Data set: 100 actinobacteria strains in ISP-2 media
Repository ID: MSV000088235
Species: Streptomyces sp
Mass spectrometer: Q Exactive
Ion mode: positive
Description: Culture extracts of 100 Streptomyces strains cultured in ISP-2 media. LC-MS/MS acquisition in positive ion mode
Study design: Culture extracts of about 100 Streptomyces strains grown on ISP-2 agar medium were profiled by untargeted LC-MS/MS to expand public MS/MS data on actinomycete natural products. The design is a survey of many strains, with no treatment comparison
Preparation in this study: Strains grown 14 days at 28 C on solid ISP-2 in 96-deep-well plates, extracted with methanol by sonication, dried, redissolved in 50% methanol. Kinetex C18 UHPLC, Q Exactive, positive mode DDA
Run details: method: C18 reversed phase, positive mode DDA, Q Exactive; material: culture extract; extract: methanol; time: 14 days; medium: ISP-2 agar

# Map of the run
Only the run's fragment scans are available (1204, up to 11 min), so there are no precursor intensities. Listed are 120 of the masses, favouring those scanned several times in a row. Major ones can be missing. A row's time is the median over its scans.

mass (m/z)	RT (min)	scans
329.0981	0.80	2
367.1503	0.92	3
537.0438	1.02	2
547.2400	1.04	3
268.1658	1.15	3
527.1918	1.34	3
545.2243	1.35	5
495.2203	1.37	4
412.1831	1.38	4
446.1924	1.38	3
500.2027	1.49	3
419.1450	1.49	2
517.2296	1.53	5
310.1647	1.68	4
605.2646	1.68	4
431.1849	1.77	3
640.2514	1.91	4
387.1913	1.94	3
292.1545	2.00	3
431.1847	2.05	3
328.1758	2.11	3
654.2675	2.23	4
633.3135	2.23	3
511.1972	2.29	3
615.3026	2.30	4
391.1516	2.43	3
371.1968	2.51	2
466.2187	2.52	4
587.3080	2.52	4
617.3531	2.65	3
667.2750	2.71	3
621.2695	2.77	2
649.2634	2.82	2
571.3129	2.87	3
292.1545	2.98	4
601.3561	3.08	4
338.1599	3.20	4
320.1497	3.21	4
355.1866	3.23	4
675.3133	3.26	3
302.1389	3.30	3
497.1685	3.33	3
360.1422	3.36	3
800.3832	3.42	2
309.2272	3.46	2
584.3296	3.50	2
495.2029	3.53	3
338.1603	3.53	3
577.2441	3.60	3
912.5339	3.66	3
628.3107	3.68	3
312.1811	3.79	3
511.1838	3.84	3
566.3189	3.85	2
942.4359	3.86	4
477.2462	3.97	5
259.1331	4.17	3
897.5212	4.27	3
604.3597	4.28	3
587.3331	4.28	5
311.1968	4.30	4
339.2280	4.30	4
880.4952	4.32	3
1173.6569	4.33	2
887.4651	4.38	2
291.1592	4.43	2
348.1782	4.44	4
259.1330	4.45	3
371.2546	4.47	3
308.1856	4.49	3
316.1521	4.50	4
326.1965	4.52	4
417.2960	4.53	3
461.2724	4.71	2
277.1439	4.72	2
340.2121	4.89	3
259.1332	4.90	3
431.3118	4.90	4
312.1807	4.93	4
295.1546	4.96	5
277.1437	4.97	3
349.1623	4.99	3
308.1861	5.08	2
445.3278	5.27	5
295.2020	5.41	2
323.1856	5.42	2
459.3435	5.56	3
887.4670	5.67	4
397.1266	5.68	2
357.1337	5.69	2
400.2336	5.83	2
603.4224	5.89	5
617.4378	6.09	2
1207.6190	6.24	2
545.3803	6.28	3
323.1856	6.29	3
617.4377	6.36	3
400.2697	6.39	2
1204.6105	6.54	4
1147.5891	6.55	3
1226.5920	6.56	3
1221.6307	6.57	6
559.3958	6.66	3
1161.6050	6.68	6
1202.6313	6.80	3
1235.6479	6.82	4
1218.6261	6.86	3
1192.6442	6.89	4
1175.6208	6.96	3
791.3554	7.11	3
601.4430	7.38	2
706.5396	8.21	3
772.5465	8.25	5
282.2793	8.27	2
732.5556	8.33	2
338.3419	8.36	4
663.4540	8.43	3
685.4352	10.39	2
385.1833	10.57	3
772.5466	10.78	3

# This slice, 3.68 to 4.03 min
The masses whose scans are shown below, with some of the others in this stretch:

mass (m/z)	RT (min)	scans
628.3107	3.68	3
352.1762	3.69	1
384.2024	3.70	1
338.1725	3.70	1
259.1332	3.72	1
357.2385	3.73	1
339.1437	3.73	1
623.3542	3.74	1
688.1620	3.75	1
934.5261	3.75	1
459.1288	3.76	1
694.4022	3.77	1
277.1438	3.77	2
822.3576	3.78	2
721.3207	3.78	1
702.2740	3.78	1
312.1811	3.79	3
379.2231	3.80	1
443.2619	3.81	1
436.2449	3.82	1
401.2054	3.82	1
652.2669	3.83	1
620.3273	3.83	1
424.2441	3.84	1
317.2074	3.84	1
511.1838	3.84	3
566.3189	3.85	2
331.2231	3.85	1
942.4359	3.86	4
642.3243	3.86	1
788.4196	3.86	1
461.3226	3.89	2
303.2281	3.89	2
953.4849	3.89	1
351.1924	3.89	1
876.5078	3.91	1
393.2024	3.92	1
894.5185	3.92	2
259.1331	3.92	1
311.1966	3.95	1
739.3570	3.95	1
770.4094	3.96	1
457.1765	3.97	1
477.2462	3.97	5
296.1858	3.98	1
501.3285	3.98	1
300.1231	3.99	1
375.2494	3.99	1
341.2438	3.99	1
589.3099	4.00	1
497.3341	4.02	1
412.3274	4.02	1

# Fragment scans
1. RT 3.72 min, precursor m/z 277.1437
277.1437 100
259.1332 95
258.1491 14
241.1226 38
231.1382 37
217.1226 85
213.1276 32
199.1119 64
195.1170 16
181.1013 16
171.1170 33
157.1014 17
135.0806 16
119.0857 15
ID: Composition C16H21O4+; not identified further.
Fragment ions:
- 277.1437 = precursor
- 259.1332 = C16H19O3+ loss of H2O
- 241.1226 = C16H17O2+ loss of 2 H2O
- 231.1382 = C15H19O2+ loss of CH2O2
- 217.1226 = C14H17O2+ loss of C2H4O2
- 213.1276 = C15H17O+ loss of CH2O2 + H2O
- 199.1119 = C14H15O+ loss of C2H6O3
- 195.1170 = C15H15+
- 181.1013 = C14H13+
- 171.1170 = C13H15+
- 157.1014 = C12H13+
- 135.0806 = C9H11O+
- 119.0857 = C9H11+

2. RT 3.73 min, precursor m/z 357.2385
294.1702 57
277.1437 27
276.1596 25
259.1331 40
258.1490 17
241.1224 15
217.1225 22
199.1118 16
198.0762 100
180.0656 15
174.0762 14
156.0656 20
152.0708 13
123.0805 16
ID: C18H33N2O5+; most likely C18H32N2O5 as [M+H]+. No structure assigned. Likely class: Carboxylic acids and derivatives. A better scan would help confirm this.
Fragment ions:
- 294.1702 = C16H24NO4+
- 276.1596 = C16H22NO3+
- 258.1490 = C16H20NO2+
- 198.0762 = C9H12NO4+
- 180.0656 = C9H10NO3+
- 174.0762 = C7H12NO4+
- 156.0656 = C7H10NO3+
- 152.0708 = C8H10NO2+
- 123.0805 = C8H11O+

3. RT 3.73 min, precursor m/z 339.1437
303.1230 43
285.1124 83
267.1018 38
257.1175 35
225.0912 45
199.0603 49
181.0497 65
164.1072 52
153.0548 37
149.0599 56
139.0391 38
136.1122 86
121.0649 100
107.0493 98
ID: Tentative composition C17H23O7+.
Fragment ions:
- 303.1230 = C17H19O5+ loss of 2 H2O
- 285.1124 = C17H17O4+ loss of 3 H2O
- 267.1018 = C17H15O3+
- 257.1175 = C16H17O3+
- 225.0912 = C15H13O2+
- 199.0603 = C9H11O5+
- 181.0497 = C9H9O4+
- 153.0548 = C8H9O3+
- 149.0599 = C9H9O2+
- 139.0391 = C7H7O3+
- 121.0649 = C8H9O+
- 107.0493 = C7H7O+

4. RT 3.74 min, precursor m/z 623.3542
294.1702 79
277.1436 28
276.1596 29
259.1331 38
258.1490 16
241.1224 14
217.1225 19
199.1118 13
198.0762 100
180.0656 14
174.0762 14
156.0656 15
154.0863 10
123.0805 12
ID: Tentative composition C32H51N2O10+.
Fragment ions:
- 294.1702 = C16H24NO4+
- 277.1436 = C16H21O4+
- 276.1596 = C16H22NO3+
- 259.1331 = C16H19O3+
- 258.1490 = C16H20NO2+
- 241.1224 = C16H17O2+
- 217.1225 = C14H17O2+
- 199.1118 = C14H15O+
- 198.0762 = C9H12NO4+
- 180.0656 = C9H10NO3+
- 174.0762 = C7H12NO4+
- 156.0656 = C7H10NO3+
- 154.0863 = C8H12NO2+
- 123.0805 = C8H11O+

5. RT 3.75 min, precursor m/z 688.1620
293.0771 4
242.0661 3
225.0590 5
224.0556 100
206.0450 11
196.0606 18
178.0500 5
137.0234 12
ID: Likely apo-Enterobactin, O=C(NC(COC(=O)C(COC(=O)C(CO)NC(=O)c1cccc(O)c1O)NC(=O)c1cccc(O)c1O)C(=O)O)c1cccc(O)c1O (C30H29N3O16, [M+H]+). Likely class: Peptidomimetics.
Fragment ions:
- 224.0556 = C10H10NO5+
- 206.0450 = C10H8NO4+
- 196.0606 = C9H10NO4+ from *C(CO)NC(=O)c1cccc(O)c1O
- 178.0500 = C9H8NO3+
- 137.0234 = C7H5O3+ from *C(=O)c1cccc(O)c1O
Possible structures for C30H29N3O16 [M+H]+ (probability):
- apo-Enterobactin, O=C(NC(COC(=O)C(COC(=O)C(CO)NC(=O)c1cccc(O)c1O)NC(=O)c1cccc(O)c1O)C(=O)O)c1cccc(O)c1O 72%
- O=C(NC(CO)C(=O)N(C(=O)c1cccc(O)c1O)C(CO)C(=O)N(C(=O)c1cccc(O)c1O)C(CO)C(=O)O)c1cccc(O)c1O 6%
- O=C(NC(CO)C(=O)OCC(NC(=O)c1cccc(O)c1O)C(=O)OC(=O)C(CO)NC(=O)c1cccc(O)c1O)c1cccc(O)c1O 5%
- other 17%

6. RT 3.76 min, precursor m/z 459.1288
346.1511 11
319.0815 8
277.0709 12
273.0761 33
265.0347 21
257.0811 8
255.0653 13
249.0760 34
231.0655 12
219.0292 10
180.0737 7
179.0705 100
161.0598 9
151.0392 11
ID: Tentative composition C23H23O10+.
Fragment ions:
- 319.0815 = C16H15O7+
- 277.0709 = C14H13O6+
- 273.0761 = C15H13O5+
- 265.0347 = C12H9O7+
- 257.0811 = C15H13O4+
- 255.0653 = C15H11O4+
- 249.0760 = C13H13O5+
- 231.0655 = C13H11O4+
- 219.0292 = C11H7O5+
- 179.0705 = C10H11O3+
- 161.0598 = C10H9O2+
- 151.0392 = C8H7O3+

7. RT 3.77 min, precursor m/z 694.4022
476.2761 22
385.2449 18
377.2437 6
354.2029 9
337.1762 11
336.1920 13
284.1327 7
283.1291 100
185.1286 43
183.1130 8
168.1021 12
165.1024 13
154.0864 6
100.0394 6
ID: Tentative composition C34H56N5O10+.
Fragment ions:
- 476.2761 = C25H38N3O6+
- 377.2437 = C21H33N2O4+
- 354.2029 = C17H28N3O5+
- 337.1762 = C17H25N2O5+
- 336.1920 = C17H26N3O4+
- 283.1291 = C13H19N2O5+
- 185.1286 = C9H17N2O2+
- 183.1130 = C9H15N2O2+
- 168.1021 = C9H14NO2+
- 165.1024 = C9H13N2O+
- 154.0864 = C8H12NO2+
- 100.0394 = C4H6NO2+

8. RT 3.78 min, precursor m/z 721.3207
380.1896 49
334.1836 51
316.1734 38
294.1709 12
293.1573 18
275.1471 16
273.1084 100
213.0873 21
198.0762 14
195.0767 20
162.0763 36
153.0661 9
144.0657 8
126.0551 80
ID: Formula C32H49NO14S ([M+NH4]+), rings plus double bonds: 9. No structure assigned.
Fragment ions:
- 380.1896 = C20H30NO4S+
- 334.1836 = C19H28NO2S+
- 316.1734 = C19H26NOS+
- 294.1709 = C16H24NO4+
- 293.1573 = C17H25O2S+
- 275.1471 = C17H23OS+
- 273.1084 = C11H17N2O6+
- 213.0873 = C9H13N2O4+
- 198.0762 = C9H12NO4+
- 195.0767 = C9H11N2O3+
- 162.0763 = C6H12NO4+
- 153.0661 = C7H9N2O2+
- 144.0657 = C6H10NO3+
- 126.0551 = C6H8NO2+

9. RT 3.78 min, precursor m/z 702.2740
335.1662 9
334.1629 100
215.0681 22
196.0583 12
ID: Tentative formulas, best first: C33H45NNaO14+, score 0.49. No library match.

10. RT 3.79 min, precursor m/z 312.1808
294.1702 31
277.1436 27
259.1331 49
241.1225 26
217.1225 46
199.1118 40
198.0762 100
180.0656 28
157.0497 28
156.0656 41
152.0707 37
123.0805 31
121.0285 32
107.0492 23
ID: Composition C16H26NO5+; not identified further.
Fragment ions:
- 294.1702 = C16H24NO4+ loss of H2O
- 277.1436 = C16H21O4+ loss of H2O + NH3
- 259.1331 = C16H19O3+ loss of 2 H2O + NH3
- 241.1225 = C16H17O2+
- 217.1225 = C14H17O2+
- 199.1118 = C14H15O+
- 198.0762 = C9H12NO4+
- 180.0656 = C9H10NO3+
- 157.0497 = C7H9O4+
- 156.0656 = C7H10NO3+
- 152.0707 = C8H10NO2+
- 123.0805 = C8H11O+
- 121.0285 = C7H5O2+
- 107.0492 = C7H7O+

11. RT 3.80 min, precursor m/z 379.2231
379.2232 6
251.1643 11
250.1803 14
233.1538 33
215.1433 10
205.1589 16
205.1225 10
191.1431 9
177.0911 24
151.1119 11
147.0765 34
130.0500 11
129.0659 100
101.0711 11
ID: C20H31N2O5+; most likely C20H30N2O5 as [M+H]+. No structure assigned.
Fragment ions:
- 379.2232 = precursor
- 251.1643 = C15H23O3+
- 250.1803 = C15H24NO2+
- 233.1538 = C15H21O2+
- 215.1433 = C15H19O+
- 205.1589 = C14H21O+
- 205.1225 = C13H17O2+
- 191.1431 = C13H19O+
- 177.0911 = C11H13O2+
- 151.1119 = C10H15O+
- 147.0765 = C5H11N2O3+
- 130.0500 = C5H8NO3+
- 129.0659 = C5H9N2O2+
- 101.0711 = C4H9N2O+

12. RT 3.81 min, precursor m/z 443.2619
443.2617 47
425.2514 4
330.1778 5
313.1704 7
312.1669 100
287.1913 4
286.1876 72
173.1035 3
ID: No formula scored well. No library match.

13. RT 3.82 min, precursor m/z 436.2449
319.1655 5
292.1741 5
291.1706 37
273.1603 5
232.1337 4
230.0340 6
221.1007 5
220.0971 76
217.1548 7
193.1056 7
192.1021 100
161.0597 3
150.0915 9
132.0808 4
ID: C22H34N3O6+; most likely C22H33N3O6 as [M+H]+. No structure assigned.
Fragment ions:
- 319.1655 = C17H23N2O4+
- 291.1706 = C16H23N2O3+
- 273.1603 = C16H21N2O2+
- 220.0971 = C12H14NO3+
- 217.1548 = C10H21N2O3+
- 192.1021 = C11H14NO2+
- 150.0915 = C9H12NO+

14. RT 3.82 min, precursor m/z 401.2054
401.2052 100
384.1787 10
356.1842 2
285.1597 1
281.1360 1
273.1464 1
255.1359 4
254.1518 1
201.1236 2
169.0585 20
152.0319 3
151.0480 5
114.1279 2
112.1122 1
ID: Comes out with scan 11, and the two masses fit one molecule, C20H30N2O5, as [M+H]+ there and [M+Na]+ here. So this ion is probably C20H30N2NaO5+.
Fragment ions:
- 401.2052 = precursor
- 384.1787 = C20H27NNaO5+ loss of NH3
- 356.1842 = C19H27NNaO4+ loss of CH3NO
- 285.1597 = C17H21N2O2+
- 281.1360 = C13H22NaO5+
- 273.1464 = C15H22NaO3+
- 255.1359 = C15H20NaO2+
- 254.1518 = C15H21NNaO+
- 201.1236 = C9H17N2O3+
- 169.0585 = C5H10N2NaO3+
- 152.0319 = C5H7NNaO3+
- 151.0480 = C5H8N2NaO2+
- 114.1279 = C7H16N+
- 112.1122 = C7H14N+

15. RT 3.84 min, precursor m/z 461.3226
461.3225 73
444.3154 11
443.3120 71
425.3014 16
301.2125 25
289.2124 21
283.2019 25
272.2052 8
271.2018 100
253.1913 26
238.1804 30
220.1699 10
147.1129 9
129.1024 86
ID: Mass differences fit H2O to 443.3120, 2 H2O to 425.3014. Tentative formulas, best first: C23H45N2O7+, score 0.76; C24H41N6O3+, score 0.24. Top candidate: [M+H]+ of C23H44N2O7. Assuming C23H45N2O7+: assigned ions: 443.3120 C23H43N2O6+, 425.3014 C23H41N2O5+, 301.2125 C15H29N2O4+, 289.2124 C14H29N2O4+, 283.2019 C15H27N2O3+, 271.2018 C14H27N2O3+, 253.1913 C14H25N2O2+, 238.1804 C14H24NO2+, 220.1699 C14H22NO+, 147.1129 C6H15N2O2+, 129.1024 C6H13N2O+. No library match.

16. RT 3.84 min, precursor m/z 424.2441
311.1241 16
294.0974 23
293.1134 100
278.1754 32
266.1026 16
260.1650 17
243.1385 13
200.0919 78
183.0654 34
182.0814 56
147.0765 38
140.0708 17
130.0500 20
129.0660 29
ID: Tentative composition C21H34N3O6+.
Fragment ions:
- 311.1241 = C14H19N2O6+
- 294.0974 = C14H16NO6+
- 293.1134 = C14H17N2O5+
- 278.1754 = C16H24NO3+
- 266.1026 = C13H16NO5+
- 260.1650 = C16H22NO2+
- 243.1385 = C16H19O2+
- 200.0919 = C9H14NO4+
- 183.0654 = C9H11O4+
- 182.0814 = C9H12NO3+
- 147.0765 = C5H11N2O3+
- 140.0708 = C7H10NO2+
- 130.0500 = C5H8NO3+
- 129.0660 = C5H9N2O2+

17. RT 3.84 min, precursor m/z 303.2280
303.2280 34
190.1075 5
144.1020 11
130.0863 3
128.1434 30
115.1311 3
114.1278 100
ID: Composition C15H31N2O4+; not identified further. Likely class: Peptidomimetics.
Fragment ions:
- 303.2280 = precursor
- 190.1075 = C8H16NO4+
- 144.1020 = C7H14NO2+
- 128.1434 = C8H18N+
- 114.1278 = C7H16N+

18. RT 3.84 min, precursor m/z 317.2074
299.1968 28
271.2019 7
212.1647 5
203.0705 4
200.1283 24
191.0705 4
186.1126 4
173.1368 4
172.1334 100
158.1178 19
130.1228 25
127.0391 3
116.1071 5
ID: C15H29N2O5+; most likely C15H28N2O5 as [M+H]+. No structure assigned.
Fragment ions:
- 299.1968 = C15H27N2O4+ loss of H2O
- 271.2019 = C14H27N2O3+ loss of CH2O2
- 212.1647 = C12H22NO2+
- 200.1283 = C10H18NO3+
- 186.1126 = C9H16NO3+
- 172.1334 = C9H18NO2+
- 158.1178 = C8H16NO2+
- 130.1228 = C7H16NO+
- 116.1071 = C6H14NO+

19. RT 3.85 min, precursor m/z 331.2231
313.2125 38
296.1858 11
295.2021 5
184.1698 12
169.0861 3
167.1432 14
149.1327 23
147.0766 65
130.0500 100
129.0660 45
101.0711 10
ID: C16H31N2O5+; most likely C16H30N2O5 as [M+H]+. No structure assigned. Likely class: Carboxylic acids and derivatives.
Fragment ions:
- 313.2125 = C16H29N2O4+ loss of H2O
- 296.1858 = C16H26NO4+ loss of H2O + NH3
- 295.2021 = C16H27N2O3+ loss of 2 H2O
- 184.1698 = C11H22NO+
- 167.1432 = C11H19O+
- 149.1327 = C11H17+
- 147.0766 = C5H11N2O3+
- 130.0500 = C5H8NO3+
- 129.0660 = C5H9N2O2+
- 101.0711 = C4H9N2O+

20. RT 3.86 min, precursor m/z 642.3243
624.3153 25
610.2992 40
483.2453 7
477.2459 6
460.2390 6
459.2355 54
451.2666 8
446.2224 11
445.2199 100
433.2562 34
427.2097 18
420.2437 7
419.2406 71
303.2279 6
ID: Mass differences fit H2O to 624.3153, CH4O to 610.2992. No formula scored well. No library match.

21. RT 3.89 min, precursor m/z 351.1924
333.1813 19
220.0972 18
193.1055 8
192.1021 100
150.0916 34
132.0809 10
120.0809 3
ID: C18H27N2O5+; most likely C18H26N2O5 as [M+H]+. No structure assigned.
Fragment ions:
- 333.1813 = C18H25N2O4+ loss of H2O
- 220.0972 = C12H14NO3+
- 192.1021 = C11H14NO2+
- 150.0916 = C9H12NO+
- 132.0809 = C9H10N+

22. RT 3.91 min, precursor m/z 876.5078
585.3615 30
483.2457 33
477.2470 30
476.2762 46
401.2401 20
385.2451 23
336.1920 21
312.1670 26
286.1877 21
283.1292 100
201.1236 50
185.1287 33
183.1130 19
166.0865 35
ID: No formula scored well. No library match.

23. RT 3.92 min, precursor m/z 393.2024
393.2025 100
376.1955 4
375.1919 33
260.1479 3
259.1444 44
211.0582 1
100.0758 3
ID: C20H29N2O6+; most likely C20H28N2O6 as [M+H]+. No structure assigned. Likely class: Diazanaphthalenes.
Fragment ions:
- 393.2025 = precursor
- 375.1919 = C20H27N2O5+ loss of H2O
- 259.1444 = C15H19N2O2+
- 100.0758 = C5H10NO+
Possible structures for C20H28N2O6 [M+H]+ (probability):
- Hunanamycin A, Cc1cc2c3c(c1C)C(C)(C)CCn3c(=O)c(=O)n2CC(O)C(O)C(O)CO 49%
- Cc1cc2nc(OCC(O)C(O)C(O)CO)c(=O)n3c2c(c1C)C(C)(C)CC3 17%
- other 34%

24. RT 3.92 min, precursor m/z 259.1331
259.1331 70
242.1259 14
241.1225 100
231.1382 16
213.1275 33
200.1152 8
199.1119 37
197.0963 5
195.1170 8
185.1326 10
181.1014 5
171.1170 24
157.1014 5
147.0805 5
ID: Composition C16H19O3+; not identified further.
Fragment ions:
- 259.1331 = precursor
- 241.1225 = C16H17O2+ loss of H2O
- 231.1382 = C15H19O2+ loss of CO
- 213.1275 = C15H17O+ loss of CH2O2
- 199.1119 = C14H15O+ loss of C2H4O2
- 197.0963 = C14H13O+ loss of C2H6O2
- 195.1170 = C15H15+ loss of CH2O2 + H2O
- 185.1326 = C14H17+ loss of C2H2O3
- 181.1014 = C14H13+ loss of C2H6O3
- 171.1170 = C13H15+ loss of C3H4O3
- 157.1014 = C12H13+
- 147.0805 = C10H11O+

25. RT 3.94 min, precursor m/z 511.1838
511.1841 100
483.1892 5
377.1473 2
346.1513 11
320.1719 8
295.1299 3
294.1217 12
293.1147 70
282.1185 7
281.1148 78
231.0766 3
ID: C26H23N8O4+; most likely C26H22N8O4 as [M+H]+. No structure assigned. Likely class: Indoles and derivatives.
Fragment ions:
- 511.1841 = precursor
- 483.1892 = C25H23N8O3+ loss of CO
- 294.1217 = C15H14N6O+•
- 293.1147 = C15H13N6O+
- 281.1148 = C14H13N6O+
Possible structures for C26H22N8O4 [M+H]+ (probability):
- Guanitrypmycin A2-1, Cn1c(C23CC4C(=O)NC(=Cc5ccc(O)cc5)C(=O)N4C2Nc2ccccc23)nc2c(=O)[nH]c(N)nc21 50%
- other 50%

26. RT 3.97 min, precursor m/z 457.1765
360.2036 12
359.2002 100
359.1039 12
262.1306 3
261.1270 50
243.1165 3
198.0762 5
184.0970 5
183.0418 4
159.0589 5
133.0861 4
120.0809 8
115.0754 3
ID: [M+H]+ of C17H33N2O8PS; best candidate, uncertain: hexanoyl-4'-phosphopantetheine, CCCCCC(=O)SCCNC(=O)CCNC(=O)C(O)C(C)(C)COP(=O)(O)O.
Fragment ions:
- 359.2002 = C17H31N2O4S+ loss of H3PO4
- 359.1039 = C11H24N2O7PS+ loss of C6H10O
- 261.1270 = C11H21N2O3S+
- 198.0762 = C9H12NO4+
- 184.0970 = C9H14NO3+
- 159.0589 = C6H11N2OS+
- 120.0809 = C8H10N+
Possible structures for C17H33N2O8PS [M+H]+ (probability):
- hexanoyl-4'-phosphopantetheine, CCCCCC(=O)SCCNC(=O)CCNC(=O)C(O)C(C)(C)COP(=O)(O)O 51%
- CCCCCC(=O)SCCNC(=O)C(C)NC(=O)C(O)C(C)(C)COP(=O)(O)O 5%
- other 44%

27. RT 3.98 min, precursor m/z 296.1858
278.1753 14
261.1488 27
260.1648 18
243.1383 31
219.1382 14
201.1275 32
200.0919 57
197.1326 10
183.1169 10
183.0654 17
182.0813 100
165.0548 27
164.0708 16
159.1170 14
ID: Composition C16H26NO4+; not identified further.
Fragment ions:
- 278.1753 = C16H24NO3+ loss of H2O
- 261.1488 = C16H21O3+ loss of H2O + NH3
- 260.1648 = C16H22NO2+ loss of 2 H2O
- 243.1383 = C16H19O2+ loss of 2 H2O + NH3
- 219.1382 = C14H19O2+ loss of C2H7NO2
- 201.1275 = C14H17O+
- 200.0919 = C9H14NO4+ loss of C7H12
- 197.1326 = C15H17+
- 183.1169 = C14H15+
- 183.0654 = C9H11O4+
- 182.0813 = C9H12NO3+
- 165.0548 = C9H9O3+
- 164.0708 = C9H10NO2+
- 159.1170 = C12H15+

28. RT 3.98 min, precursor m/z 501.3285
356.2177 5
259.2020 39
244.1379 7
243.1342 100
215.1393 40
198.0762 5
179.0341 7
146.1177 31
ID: Tentative composition C24H45N4O7+.
Fragment ions:
- 356.2177 = C17H30N3O5+
- 259.2020 = C13H27N2O3+
- 243.1342 = C11H19N2O4+
- 215.1393 = C10H19N2O3+
- 198.0762 = C9H12NO4+
- 179.0341 = C9H7O4+
- 146.1177 = C7H16NO2+

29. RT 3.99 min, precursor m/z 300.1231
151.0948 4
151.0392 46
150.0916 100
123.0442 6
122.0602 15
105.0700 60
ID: C17H18NO4+; most likely C17H17NO4 as [M+H]+. No structure assigned. Likely class: Carboxylic acids and derivatives.
Fragment ions:
- 151.0392 = C8H7O3+
- 150.0916 = C9H12NO+
- 123.0442 = C7H7O2+
- 122.0602 = C7H8NO+
- 105.0700 = C8H9+

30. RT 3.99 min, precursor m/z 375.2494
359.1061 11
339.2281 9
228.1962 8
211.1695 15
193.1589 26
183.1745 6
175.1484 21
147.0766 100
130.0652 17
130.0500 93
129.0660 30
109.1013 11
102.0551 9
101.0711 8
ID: C18H35N2O6+; most likely C18H34N2O6 as [M+H]+. No structure assigned. Likely class: Carboxylic acids and derivatives.
Fragment ions:
- 339.2281 = C18H31N2O4+ loss of 2 H2O
- 228.1962 = C13H26NO2+
- 211.1695 = C13H23O2+
- 193.1589 = C13H21O+
- 183.1745 = C12H23O+
- 175.1484 = C13H19+
- 147.0766 = C5H11N2O3+
- 130.0652 = C9H8N+
- 130.0500 = C5H8NO3+
- 129.0660 = C5H9N2O2+
- 109.1013 = C8H13+
- 102.0551 = C4H8NO2+
- 101.0711 = C4H9N2O+

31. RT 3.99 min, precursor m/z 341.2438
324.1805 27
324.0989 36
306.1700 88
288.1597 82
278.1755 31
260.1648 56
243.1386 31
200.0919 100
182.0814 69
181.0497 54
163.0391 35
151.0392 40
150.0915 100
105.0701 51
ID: Tentative composition C18H33N2O4+. This spectrum alone may not be enough to confirm it.
Fragment ions:
- 278.1755 = C16H24NO3+
- 260.1648 = C16H22NO2+
- 200.0919 = C9H14NO4+
- 182.0814 = C9H12NO3+
- 181.0497 = C9H9O4+
- 163.0391 = C9H7O3+
- 151.0392 = C8H7O3+
- 150.0915 = C9H12NO+
- 105.0701 = C8H9+

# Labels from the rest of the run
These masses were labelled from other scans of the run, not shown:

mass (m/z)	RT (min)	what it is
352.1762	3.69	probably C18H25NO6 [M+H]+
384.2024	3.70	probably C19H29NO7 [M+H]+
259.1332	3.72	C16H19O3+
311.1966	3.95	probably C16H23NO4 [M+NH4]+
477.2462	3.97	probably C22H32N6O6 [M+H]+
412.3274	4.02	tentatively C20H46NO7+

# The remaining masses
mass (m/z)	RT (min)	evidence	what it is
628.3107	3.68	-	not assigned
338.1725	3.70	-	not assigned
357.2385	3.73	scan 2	probably C18H32N2O5 [M+H]+
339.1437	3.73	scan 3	tentatively C17H23O7+
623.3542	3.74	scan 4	tentatively C32H51N2O10+
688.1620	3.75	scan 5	likely apo-Enterobactin, C30H29N3O16 [M+H]+
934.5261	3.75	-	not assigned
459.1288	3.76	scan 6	tentatively C23H23O10+
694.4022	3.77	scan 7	tentatively C34H56N5O10+
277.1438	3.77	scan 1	C16H21O4+
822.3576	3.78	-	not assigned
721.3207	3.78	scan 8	probably C32H49NO14S [M+NH4]+
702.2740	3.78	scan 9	not assigned
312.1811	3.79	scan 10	C16H26NO5+
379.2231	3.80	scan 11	probably C20H30N2O5 [M+H]+
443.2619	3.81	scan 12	not assigned
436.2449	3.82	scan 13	probably C22H33N3O6 [M+H]+
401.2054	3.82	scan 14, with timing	probably [M+Na]+ of the molecule that gives 379.2231 (C20H30N2O5)
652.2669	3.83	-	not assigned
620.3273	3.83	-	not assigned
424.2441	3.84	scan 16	tentatively C21H34N3O6+
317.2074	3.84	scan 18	probably C15H28N2O5 [M+H]+
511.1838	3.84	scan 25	probably C26H22N8O4 [M+H]+
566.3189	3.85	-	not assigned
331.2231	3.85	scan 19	probably C16H30N2O5 [M+H]+
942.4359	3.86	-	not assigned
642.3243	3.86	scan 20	not assigned
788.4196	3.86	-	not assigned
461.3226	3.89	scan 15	not assigned
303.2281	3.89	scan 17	C15H31N2O4+
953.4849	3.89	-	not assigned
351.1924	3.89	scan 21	probably C18H26N2O5 [M+H]+
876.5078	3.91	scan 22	not assigned
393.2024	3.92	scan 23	probably C20H28N2O6 [M+H]+
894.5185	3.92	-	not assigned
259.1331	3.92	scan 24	C16H19O3+
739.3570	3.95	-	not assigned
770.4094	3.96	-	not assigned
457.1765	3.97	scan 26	tentatively hexanoyl-4'-phosphopantetheine, C17H33N2O8PS [M+H]+
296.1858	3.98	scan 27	C16H26NO4+
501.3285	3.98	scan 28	tentatively C24H45N4O7+
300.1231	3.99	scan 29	probably C17H17NO4 [M+H]+
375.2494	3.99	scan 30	probably C18H34N2O6 [M+H]+
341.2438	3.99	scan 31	tentatively C18H33N2O4+
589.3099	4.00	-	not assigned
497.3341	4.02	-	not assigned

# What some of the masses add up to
- At 3.80 min, 2 masses probably come from one molecule, C20H30N2O5: 379.2231 [M+H]+ and 401.2054 [M+Na]+.